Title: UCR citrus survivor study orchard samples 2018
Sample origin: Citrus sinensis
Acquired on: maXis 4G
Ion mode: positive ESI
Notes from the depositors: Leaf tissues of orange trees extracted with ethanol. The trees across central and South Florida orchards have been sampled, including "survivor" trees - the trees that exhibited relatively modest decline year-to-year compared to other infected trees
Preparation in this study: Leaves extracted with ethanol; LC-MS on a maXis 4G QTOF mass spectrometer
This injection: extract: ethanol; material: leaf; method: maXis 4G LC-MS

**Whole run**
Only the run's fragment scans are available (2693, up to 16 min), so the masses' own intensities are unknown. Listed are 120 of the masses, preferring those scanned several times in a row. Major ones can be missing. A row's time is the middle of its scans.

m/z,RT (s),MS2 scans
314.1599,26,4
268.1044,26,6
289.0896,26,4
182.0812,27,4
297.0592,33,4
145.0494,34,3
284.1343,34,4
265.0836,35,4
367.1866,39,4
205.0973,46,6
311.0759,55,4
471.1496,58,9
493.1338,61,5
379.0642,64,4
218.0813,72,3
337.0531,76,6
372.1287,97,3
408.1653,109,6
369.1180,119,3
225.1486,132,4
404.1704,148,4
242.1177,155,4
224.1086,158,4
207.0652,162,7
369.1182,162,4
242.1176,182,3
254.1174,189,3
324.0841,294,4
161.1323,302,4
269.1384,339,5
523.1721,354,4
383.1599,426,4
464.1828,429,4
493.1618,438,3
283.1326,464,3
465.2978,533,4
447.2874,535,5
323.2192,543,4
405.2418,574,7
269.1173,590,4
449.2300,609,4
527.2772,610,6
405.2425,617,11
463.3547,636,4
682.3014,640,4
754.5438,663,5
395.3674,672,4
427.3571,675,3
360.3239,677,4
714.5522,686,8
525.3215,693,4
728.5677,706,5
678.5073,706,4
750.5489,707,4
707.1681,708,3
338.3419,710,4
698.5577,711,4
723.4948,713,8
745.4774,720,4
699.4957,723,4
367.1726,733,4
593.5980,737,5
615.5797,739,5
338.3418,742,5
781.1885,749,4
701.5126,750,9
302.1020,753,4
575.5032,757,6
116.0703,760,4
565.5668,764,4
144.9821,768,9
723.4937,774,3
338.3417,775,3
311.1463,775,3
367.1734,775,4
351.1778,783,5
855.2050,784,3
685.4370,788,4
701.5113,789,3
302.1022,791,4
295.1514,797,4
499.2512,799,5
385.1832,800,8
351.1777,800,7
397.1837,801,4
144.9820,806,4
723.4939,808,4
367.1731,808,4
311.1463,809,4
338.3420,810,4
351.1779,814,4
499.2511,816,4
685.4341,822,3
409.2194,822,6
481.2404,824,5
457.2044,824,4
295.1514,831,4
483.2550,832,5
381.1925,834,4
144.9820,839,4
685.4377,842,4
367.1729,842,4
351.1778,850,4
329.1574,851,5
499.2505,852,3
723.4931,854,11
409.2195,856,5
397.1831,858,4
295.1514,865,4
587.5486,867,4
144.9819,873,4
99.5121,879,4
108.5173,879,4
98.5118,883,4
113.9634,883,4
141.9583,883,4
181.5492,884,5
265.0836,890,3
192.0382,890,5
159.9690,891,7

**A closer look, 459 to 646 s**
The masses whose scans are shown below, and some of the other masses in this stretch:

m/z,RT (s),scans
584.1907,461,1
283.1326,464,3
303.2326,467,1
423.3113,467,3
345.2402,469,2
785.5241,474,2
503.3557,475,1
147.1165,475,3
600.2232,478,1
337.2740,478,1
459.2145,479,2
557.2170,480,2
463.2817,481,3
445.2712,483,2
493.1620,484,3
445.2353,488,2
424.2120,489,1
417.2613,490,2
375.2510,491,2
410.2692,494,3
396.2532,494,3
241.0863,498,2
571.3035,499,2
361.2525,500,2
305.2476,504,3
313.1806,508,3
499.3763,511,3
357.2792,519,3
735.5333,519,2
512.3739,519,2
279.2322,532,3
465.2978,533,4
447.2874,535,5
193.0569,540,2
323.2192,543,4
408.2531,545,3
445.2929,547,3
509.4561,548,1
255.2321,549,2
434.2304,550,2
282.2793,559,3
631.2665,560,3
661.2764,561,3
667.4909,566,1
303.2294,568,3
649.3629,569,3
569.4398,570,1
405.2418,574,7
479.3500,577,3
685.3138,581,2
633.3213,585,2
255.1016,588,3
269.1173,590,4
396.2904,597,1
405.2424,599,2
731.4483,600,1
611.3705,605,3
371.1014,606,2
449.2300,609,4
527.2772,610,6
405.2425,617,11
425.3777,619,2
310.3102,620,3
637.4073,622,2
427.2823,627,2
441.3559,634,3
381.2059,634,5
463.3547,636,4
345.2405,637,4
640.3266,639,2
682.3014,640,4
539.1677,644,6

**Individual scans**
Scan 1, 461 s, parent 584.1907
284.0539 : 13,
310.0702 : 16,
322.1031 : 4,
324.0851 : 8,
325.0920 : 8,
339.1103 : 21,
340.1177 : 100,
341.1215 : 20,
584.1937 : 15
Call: [M+H]+ of C33H29NO9; a weak lead is Cn1c2c(OC3c4c(ccc5ccc(=O)oc45)OC(C)(C)C3O)c(O)ccc2c(=O)c2c(O)cc3c(c21)C=CC(C)(C)O3 or something close to it. (p = 0.52). Class: Quinolines and derivatives.
Fragment ions: 584.1937: precursor; 340.1177: C19H18NO5+; 339.1103: C19H17NO5+•; 325.0920: C15H17O8+; 324.0851: C18H14NO5+; 310.0702: C17H12NO5+; 284.0539: C15H10NO5+
Ranked candidates for C33H29NO9 [M+H]+: Cn1c2c(OC3c4c(ccc5ccc(=O)oc45)OC(C)(C)C3O)c(O)ccc2c(=O)c2c(O)cc3c(c21)C=CC(C)(C)O3, p=41%; other, p=59%

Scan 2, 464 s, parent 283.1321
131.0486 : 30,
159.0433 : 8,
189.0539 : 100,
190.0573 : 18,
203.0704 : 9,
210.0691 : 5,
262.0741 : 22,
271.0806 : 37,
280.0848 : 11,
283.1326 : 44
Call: Tentative composition C18H19O3+. (p = 0.65).
Fragment ions: 283.1326: precursor; 203.0704: C12H11O3+ (loss of C6H8); 189.0539: C11H9O3+ (loss of C7H10); 159.0433: C10H7O2+; 131.0486: C9H7O+

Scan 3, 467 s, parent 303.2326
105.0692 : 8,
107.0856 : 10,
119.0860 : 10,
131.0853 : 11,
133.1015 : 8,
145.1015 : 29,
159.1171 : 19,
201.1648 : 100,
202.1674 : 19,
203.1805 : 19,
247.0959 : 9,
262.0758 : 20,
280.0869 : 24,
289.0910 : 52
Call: Tentative composition C20H31O2+. This scan alone may not settle the call.

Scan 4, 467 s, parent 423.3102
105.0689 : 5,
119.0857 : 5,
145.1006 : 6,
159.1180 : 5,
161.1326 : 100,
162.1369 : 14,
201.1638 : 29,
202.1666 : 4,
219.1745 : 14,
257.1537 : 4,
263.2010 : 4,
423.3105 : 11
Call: Tentative composition C25H43O5+. (p = 0.68).
Fragment ions: 423.3105: precursor; 263.2010: C17H27O2+; 219.1745: C15H23O+; 201.1638: C15H21+; 161.1326: C12H17+; 145.1006: C11H13+; 119.0857: C9H11+; 105.0689: C8H9+

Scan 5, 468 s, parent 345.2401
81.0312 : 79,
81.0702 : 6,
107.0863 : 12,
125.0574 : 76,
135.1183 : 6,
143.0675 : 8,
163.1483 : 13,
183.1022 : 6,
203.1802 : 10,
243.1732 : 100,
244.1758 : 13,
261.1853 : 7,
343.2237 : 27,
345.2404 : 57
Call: Likely formula C20H34O3 ([M+Na]+, ion C20H34NaO3+). (p = 0.84).
Fragment ions: 345.2404: precursor; 261.1853: C17H25O2+; 243.1732: C17H23O+; 183.1022: C10H15O3+; 163.1483: C12H19+; 143.0675: C5H12NaO3+; 125.0574: C5H10NaO2+; 107.0863: C8H11+; 81.0702: C6H9+; 81.0312: C3H6NaO+
Ranked candidates for C20H34O3 [M+Na]+: CC(C)CC(=O)OC1CC2(C)OC(C)(C)C1CC1C(C)CCC12, p=11%; CC1=CCC2(C)CCC(O)(C(C)C)C2C(OC(=O)CC(C)C)C1, p=5%; CCC(C)C(=O)OC(C)(C)C12CC3CC(C1)C(C(C)(C)O)(C3)C2, p=4%; other, p=80%

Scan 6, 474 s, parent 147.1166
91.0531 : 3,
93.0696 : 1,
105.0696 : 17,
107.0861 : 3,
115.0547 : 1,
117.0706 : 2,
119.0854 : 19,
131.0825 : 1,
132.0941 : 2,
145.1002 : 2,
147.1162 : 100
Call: Composition C11H15+; not identified further. (p = 1.00).
Fragment ions: 147.1162: precursor; 132.0941: C10H12+•; 119.0854: C9H11+ (loss of C2H4); 117.0706: C9H9+ (loss of C2H6); 107.0861: C8H11+ (loss of C3H4); 105.0696: C8H9+ (loss of C3H6); 93.0696: C7H9+ (loss of C4H6)

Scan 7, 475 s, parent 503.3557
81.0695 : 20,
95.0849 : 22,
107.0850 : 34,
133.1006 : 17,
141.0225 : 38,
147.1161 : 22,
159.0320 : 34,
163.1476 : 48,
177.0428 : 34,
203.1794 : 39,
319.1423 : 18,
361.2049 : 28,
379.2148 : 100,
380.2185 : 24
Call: Fragments with one fitting formula: 163.1476 C12H19+, 147.1161 C11H15+, 133.1006 C10H13+, 107.0850 C8H11+, 95.0849 C7H11+, 81.0695 C6H9+.

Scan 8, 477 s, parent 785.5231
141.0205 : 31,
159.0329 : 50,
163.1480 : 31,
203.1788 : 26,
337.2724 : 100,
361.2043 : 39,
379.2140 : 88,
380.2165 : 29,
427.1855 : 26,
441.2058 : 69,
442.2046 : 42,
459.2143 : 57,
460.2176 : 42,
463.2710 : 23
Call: Fragments with one fitting formula: 163.1480 C12H19+.

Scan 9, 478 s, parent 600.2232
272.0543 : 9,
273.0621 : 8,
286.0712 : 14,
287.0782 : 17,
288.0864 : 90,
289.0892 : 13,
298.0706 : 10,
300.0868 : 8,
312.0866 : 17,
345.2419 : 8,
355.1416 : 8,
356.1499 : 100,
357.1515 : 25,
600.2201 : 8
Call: Likely formula C34H33NO9 ([M+H]+, ion C34H34NO9+). (p = 0.92). Class: Quinolines and derivatives.
Fragment ions: 600.2201: precursor; 356.1499: C20H22NO5+; 312.0866: C17H14NO5+; 300.0868: C16H14NO5+; 298.0706: C16H12NO5+; 288.0864: C15H14NO5+; 287.0782: C15H13NO5+•; 286.0712: C15H12NO5+; 272.0543: C14H10NO5+

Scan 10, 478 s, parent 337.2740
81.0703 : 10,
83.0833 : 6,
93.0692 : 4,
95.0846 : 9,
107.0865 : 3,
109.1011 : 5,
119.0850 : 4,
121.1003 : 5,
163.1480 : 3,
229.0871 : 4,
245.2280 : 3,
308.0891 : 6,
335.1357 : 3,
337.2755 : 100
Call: Fragments with one fitting formula: 163.1480 C12H19+, 121.1003 C9H13+, 119.0850 C9H11+, 109.1011 C8H13+, 93.0692 C7H9+, 81.0703 C6H9+.

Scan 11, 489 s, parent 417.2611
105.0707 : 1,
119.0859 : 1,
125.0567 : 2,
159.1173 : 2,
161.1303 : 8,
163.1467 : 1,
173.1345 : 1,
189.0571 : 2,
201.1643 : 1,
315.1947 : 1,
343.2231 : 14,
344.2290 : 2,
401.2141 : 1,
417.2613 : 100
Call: Likely formula C23H38O5 ([M+Na]+, ion C23H38NaO5+). (p = 0.92).
Fragment ions: 417.2613: precursor; 343.2231: C20H32NaO3+ (loss of C3H6O2); 315.1947: C20H27O3+; 201.1643: C15H21+; 159.1173: C12H15+; 125.0567: C5H10NaO2+; 119.0859: C9H11+; 105.0707: C8H9+

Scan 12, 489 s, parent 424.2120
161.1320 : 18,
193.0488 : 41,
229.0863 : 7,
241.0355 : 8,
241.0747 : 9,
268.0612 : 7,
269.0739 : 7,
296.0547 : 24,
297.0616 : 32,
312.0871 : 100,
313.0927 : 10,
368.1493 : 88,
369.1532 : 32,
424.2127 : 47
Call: Likely formula C25H29NO5 ([M+H]+, ion C25H30NO5+). (p = 0.96). Class: Quinolines and derivatives.
Fragment ions: 424.2127: precursor; 368.1493: C21H22NO5+ (loss of C4H8); 312.0871: C17H14NO5+; 297.0616: C16H11NO5+•; 296.0547: C16H10NO5+; 268.0612: C15H10NO4+; 229.0863: C14H13O3+; 193.0488: C10H9O4+; 161.1320: C12H17+
Ranked candidates for C25H29NO5 [M+H]+: COc1c(O)c(CC=C(C)C)c(O)c2c(=O)c3c(CC=C(C)C)ccc(O)c3n(C)c12, p=13%; other, p=87%

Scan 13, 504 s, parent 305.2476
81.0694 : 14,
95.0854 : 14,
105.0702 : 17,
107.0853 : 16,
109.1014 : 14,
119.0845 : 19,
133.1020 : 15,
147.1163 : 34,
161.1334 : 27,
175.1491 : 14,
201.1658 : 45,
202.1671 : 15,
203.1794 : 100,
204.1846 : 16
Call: Composition C20H33O2+; not identified further. (p = 1.00).
Fragment ions: 203.1794: C15H23+; 147.1163: C11H15+; 119.0845: C9H11+; 109.1014: C8H13+; 107.0853: C8H11+; 105.0702: C8H9+; 95.0854: C7H11+; 81.0694: C6H9+

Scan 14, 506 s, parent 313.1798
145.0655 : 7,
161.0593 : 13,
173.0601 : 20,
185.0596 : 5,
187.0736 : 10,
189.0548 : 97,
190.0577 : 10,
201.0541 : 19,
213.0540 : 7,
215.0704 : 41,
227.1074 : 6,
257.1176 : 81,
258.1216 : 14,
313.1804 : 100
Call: Composition C20H25O3+; not identified further. (p = 1.00).
Fragment ions: 313.1804: precursor; 257.1176: C16H17O3+ (loss of C4H8); 215.0704: C13H11O3+ (loss of C7H14); 213.0540: C13H9O3+; 201.0541: C12H9O3+; 189.0548: C11H9O3+; 185.0596: C12H9O2+; 173.0601: C11H9O2+; 161.0593: C10H9O2+; 145.0655: C10H9O+

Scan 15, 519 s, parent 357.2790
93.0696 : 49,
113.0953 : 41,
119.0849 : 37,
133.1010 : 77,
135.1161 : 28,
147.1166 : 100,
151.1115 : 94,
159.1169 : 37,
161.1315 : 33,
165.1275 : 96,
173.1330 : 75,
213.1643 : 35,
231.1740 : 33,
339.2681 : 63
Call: Composition C24H37O2+; not identified further. (p = 1.00).
Fragment ions: 339.2681: C24H35O+ (loss of H2O); 231.1740: C16H23O+; 213.1643: C16H21+; 173.1330: C13H17+; 165.1275: C11H17O+; 161.1315: C12H17+; 159.1169: C12H15+; 151.1115: C10H15O+; 147.1166: C11H15+; 135.1161: C10H15+; 133.1010: C10H13+; 119.0849: C9H11+; 113.0953: C7H13O+; 93.0696: C7H9+

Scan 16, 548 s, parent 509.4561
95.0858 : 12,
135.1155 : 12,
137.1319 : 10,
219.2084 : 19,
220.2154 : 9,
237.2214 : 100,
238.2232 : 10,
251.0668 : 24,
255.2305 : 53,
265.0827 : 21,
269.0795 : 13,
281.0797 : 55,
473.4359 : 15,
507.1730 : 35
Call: Possibly a dimer of the ion at 255.2305. Precursor loses 2 H2O to 473.4359. Fragments with one fitting formula: 137.1319 C10H17+, 95.0858 C7H11+.

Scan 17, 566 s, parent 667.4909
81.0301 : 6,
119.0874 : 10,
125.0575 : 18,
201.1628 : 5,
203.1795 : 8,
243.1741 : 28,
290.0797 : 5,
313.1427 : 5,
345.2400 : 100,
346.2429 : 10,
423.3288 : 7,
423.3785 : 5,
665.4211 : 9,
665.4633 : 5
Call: Tentative composition C40H68NaO6+. (p = 0.59).
Fragment ions: 423.3785: C25H52NaO3+; 345.2400: C20H34NaO3+; 313.1427: C19H21O4+; 243.1741: C17H23O+; 203.1795: C15H23+; 201.1628: C15H21+; 125.0575: C5H10NaO2+; 81.0301: C3H6NaO+

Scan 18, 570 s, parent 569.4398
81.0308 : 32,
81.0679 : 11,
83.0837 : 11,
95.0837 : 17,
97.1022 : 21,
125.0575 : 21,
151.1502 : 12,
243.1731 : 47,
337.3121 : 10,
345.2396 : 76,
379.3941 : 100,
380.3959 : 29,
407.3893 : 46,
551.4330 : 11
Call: Not annotated.

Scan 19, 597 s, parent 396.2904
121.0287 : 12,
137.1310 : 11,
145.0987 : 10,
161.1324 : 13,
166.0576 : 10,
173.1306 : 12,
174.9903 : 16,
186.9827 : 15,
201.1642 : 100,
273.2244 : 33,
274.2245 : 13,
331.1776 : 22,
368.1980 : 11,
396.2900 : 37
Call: Fragments with one fitting formula: 161.1324 C12H17+.

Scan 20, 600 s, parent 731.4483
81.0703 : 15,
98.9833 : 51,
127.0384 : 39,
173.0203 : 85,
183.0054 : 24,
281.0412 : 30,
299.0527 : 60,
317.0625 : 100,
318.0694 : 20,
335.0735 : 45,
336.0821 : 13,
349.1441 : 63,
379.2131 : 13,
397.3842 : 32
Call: Fragments with one fitting formula: 81.0703 C6H9+.

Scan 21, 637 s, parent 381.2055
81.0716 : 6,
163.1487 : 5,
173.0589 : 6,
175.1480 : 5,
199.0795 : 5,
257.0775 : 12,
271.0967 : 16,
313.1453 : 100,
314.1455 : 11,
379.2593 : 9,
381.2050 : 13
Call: Tentative composition C24H29O4+.

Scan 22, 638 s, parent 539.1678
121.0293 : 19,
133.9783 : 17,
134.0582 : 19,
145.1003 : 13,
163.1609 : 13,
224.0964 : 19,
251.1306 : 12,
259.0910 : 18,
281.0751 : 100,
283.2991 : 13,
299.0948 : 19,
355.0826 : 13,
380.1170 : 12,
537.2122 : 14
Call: Composition C30H28NaO8+; not identified further. This scan alone may not settle the call. Some main peaks are unassigned, so the spectrum may be mixed.

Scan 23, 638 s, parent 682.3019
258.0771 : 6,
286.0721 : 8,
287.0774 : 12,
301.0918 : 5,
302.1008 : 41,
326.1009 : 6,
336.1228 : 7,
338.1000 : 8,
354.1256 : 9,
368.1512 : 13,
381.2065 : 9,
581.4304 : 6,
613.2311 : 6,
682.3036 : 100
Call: Likely formula C40H43NO9 ([M+H]+, ion C40H44NO9+). (p = 0.90). Class: Quinolines and derivatives. This scan alone may not settle the call.
Fragment ions: 682.3036: precursor; 613.2311: C35H35NO9+•; 381.2065: C24H29O4+; 354.1256: C24H18O3+•; 338.1000: C16H18O8+•; 336.1228: C20H18NO4+; 326.1009: C18H16NO5+; 302.1008: C16H16NO5+; 301.0918: C13H17O8+; 287.0774: C15H13NO5+•
Ranked candidates for C40H43NO9 [M+H]+: C=CC(C)(C)c1cc2c(O)c3c(c(C(C)(C)C=C)c2oc1=O)OC(C)(C)CC3c1c(OC)cc(O)c2c(=O)c3ccc(OC)c(OC)c3[nH]c12, p=30%; other, p=70%

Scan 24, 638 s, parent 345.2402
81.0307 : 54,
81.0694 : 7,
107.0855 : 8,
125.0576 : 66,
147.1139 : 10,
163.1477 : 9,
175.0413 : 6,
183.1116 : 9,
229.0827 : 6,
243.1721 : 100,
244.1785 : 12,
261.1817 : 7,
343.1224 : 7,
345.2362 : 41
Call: Likely formula C20H34O3 ([M+Na]+, ion C20H34NaO3+). (p = 0.81).
Fragment ions: 345.2362: precursor; 261.1817: C15H26NaO2+ (loss of C5H8O); 243.1721: C15H24NaO+; 163.1477: C12H19+; 125.0576: C5H10NaO2+; 107.0855: C8H11+; 81.0694: C6H9+; 81.0307: C3H6NaO+
Ranked candidates for C20H34O3 [M+Na]+: CC(C)CC(=O)OC1CC2(C)OC(C)(C)C1CC1C(C)CCC12, p=11%; CC1=CCC2(C)CCC(O)(C(C)C)C2C(OC(=O)CC(C)C)C1, p=5%; CCC(C)C(=O)OC(C)(C)C12CC3CC(C1)C(C(C)(C)O)(C3)C2, p=4%; other, p=80%

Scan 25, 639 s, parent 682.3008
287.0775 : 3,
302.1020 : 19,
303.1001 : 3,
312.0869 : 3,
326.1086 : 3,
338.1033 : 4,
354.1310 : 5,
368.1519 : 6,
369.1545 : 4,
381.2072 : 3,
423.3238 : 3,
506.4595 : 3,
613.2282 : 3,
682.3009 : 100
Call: Tentative composition C40H44NO9+. (p = 0.58).
Fragment ions: 682.3009: precursor; 613.2282: C35H35NO9+•; 381.2072: C27H27NO+•; 369.1545: C18H25O8+; 354.1310: C17H22O8+•; 338.1033: C19H16NO5+; 326.1086: C26H14+•; 312.0869: C17H14NO5+; 303.1001: C20H15O3+; 302.1020: C16H16NO5+; 287.0775: C15H13NO5+•
Ranked candidates for C40H43NO9 [M+H]+: C=CC(C)(C)c1cc2c(O)c3c(c(C(C)(C)C=C)c2oc1=O)OC(C)(C)CC3c1c(OC)cc(O)c2c(=O)c3ccc(OC)c(OC)c3[nH]c12, p=21%; other, p=79%

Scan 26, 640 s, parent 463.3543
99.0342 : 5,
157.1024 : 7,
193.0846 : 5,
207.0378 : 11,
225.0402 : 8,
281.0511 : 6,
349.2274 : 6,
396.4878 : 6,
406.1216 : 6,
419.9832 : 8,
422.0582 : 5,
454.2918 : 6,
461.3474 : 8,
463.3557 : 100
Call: Tentative composition C30H48NaO2+. Another ion of the same compound would help confirm this.

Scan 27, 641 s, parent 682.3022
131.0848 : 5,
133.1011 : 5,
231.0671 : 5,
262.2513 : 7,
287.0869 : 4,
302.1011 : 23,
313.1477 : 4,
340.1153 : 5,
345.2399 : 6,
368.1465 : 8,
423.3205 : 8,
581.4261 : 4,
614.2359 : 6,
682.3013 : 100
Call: Likely formula C40H43NO9 ([M+H]+, ion C40H44NO9+). (p = 0.85). Class: Quinolines and derivatives. This scan alone may not settle the call.
Fragment ions: 682.3013: precursor; 614.2359: C35H36NO9+ (loss of C5H8); 368.1465: C18H24O8+•; 340.1153: C16H20O8+•; 313.1477: C12H25O9+; 302.1011: C16H16NO5+; 231.0671: C16H9NO+•; 133.1011: C10H13+; 131.0848: C10H11+
Ranked candidates for C40H43NO9 [M+H]+: C=CC(C)(C)c1cc2c(O)c3c(c(C(C)(C)C=C)c2oc1=O)OC(C)(C)CC3c1c(OC)cc(O)c2c(=O)c3ccc(OC)c(OC)c3[nH]c12, p=39%; other, p=61%

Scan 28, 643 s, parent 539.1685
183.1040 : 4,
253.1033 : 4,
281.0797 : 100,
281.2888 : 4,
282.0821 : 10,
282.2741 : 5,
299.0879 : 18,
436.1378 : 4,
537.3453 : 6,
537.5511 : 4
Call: Tentative composition C30H28NaO8+. (p = 0.83).
Fragment ions: 299.0879: C15H16NaO5+; 281.0797: C17H13O4+; 253.1033: C11H18NaO5+

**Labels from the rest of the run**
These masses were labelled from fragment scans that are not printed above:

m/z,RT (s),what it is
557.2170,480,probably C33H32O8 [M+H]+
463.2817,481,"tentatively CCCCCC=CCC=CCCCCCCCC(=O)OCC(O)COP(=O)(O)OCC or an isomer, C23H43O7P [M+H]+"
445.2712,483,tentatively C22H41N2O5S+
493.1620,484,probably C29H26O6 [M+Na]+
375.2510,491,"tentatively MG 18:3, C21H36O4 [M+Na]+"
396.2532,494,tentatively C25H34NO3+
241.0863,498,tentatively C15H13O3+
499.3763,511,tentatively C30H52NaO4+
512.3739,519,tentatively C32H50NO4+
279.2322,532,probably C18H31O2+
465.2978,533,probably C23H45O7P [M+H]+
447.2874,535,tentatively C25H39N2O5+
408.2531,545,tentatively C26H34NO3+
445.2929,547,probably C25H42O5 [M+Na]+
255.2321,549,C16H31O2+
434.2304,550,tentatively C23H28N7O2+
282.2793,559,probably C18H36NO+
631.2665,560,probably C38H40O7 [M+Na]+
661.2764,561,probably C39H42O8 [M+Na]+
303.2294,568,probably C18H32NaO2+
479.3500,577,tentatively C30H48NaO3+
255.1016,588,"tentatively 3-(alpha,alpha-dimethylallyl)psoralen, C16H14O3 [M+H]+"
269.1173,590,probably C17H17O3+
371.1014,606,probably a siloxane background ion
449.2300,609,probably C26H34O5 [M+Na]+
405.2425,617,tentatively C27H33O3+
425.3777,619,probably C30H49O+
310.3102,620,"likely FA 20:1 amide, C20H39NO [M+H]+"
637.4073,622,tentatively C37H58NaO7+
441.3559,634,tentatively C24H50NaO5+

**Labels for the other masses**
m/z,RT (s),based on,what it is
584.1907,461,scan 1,"tentatively Cn1c2c(OC3c4c(ccc5ccc(=O)oc45)OC(C)(C)C3O)c(O)ccc2c(=O)c2c(O)cc3c(c21)C=CC(C)(C)O3 or an isomer, C33H29NO9 [M+H]+"
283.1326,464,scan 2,tentatively C18H19O3+
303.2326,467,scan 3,tentatively C20H31O2+
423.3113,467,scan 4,tentatively C25H43O5+
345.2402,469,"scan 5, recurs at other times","probably C20H34O3 [M+Na]+ (perhaps background, or a peak's tail)"
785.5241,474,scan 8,unlabelled
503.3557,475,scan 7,unlabelled
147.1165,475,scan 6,C11H15+
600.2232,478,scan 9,probably C34H33NO9 [M+H]+
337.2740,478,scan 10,unlabelled
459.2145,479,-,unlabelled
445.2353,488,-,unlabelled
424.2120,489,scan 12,probably C25H29NO5 [M+H]+
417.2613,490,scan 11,probably C23H38O5 [M+Na]+
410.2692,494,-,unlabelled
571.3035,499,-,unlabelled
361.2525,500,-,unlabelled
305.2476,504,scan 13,C20H33O2+
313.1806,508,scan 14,C20H25O3+
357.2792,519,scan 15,C24H37O2+
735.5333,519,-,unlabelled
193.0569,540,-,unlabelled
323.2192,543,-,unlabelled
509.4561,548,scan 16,unlabelled
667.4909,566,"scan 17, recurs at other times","tentatively C40H68NaO6+ (perhaps background, or a peak's tail)"
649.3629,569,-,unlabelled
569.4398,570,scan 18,unlabelled
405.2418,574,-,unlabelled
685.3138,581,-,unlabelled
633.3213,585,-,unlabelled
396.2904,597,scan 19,unlabelled
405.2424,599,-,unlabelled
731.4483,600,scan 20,unlabelled
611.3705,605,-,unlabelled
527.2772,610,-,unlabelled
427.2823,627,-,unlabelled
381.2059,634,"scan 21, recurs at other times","tentatively C24H29O4+ (perhaps background, or a peak's tail)"
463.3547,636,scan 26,tentatively C30H48NaO2+
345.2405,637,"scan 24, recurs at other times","probably C20H34O3 [M+Na]+ (perhaps background, or a peak's tail)"
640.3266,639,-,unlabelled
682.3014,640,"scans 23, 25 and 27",probably C40H43NO9 [M+H]+
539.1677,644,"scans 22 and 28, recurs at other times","probably C30H28NaO8+ (the spectrum may be mixed) (perhaps background, or a peak's tail)"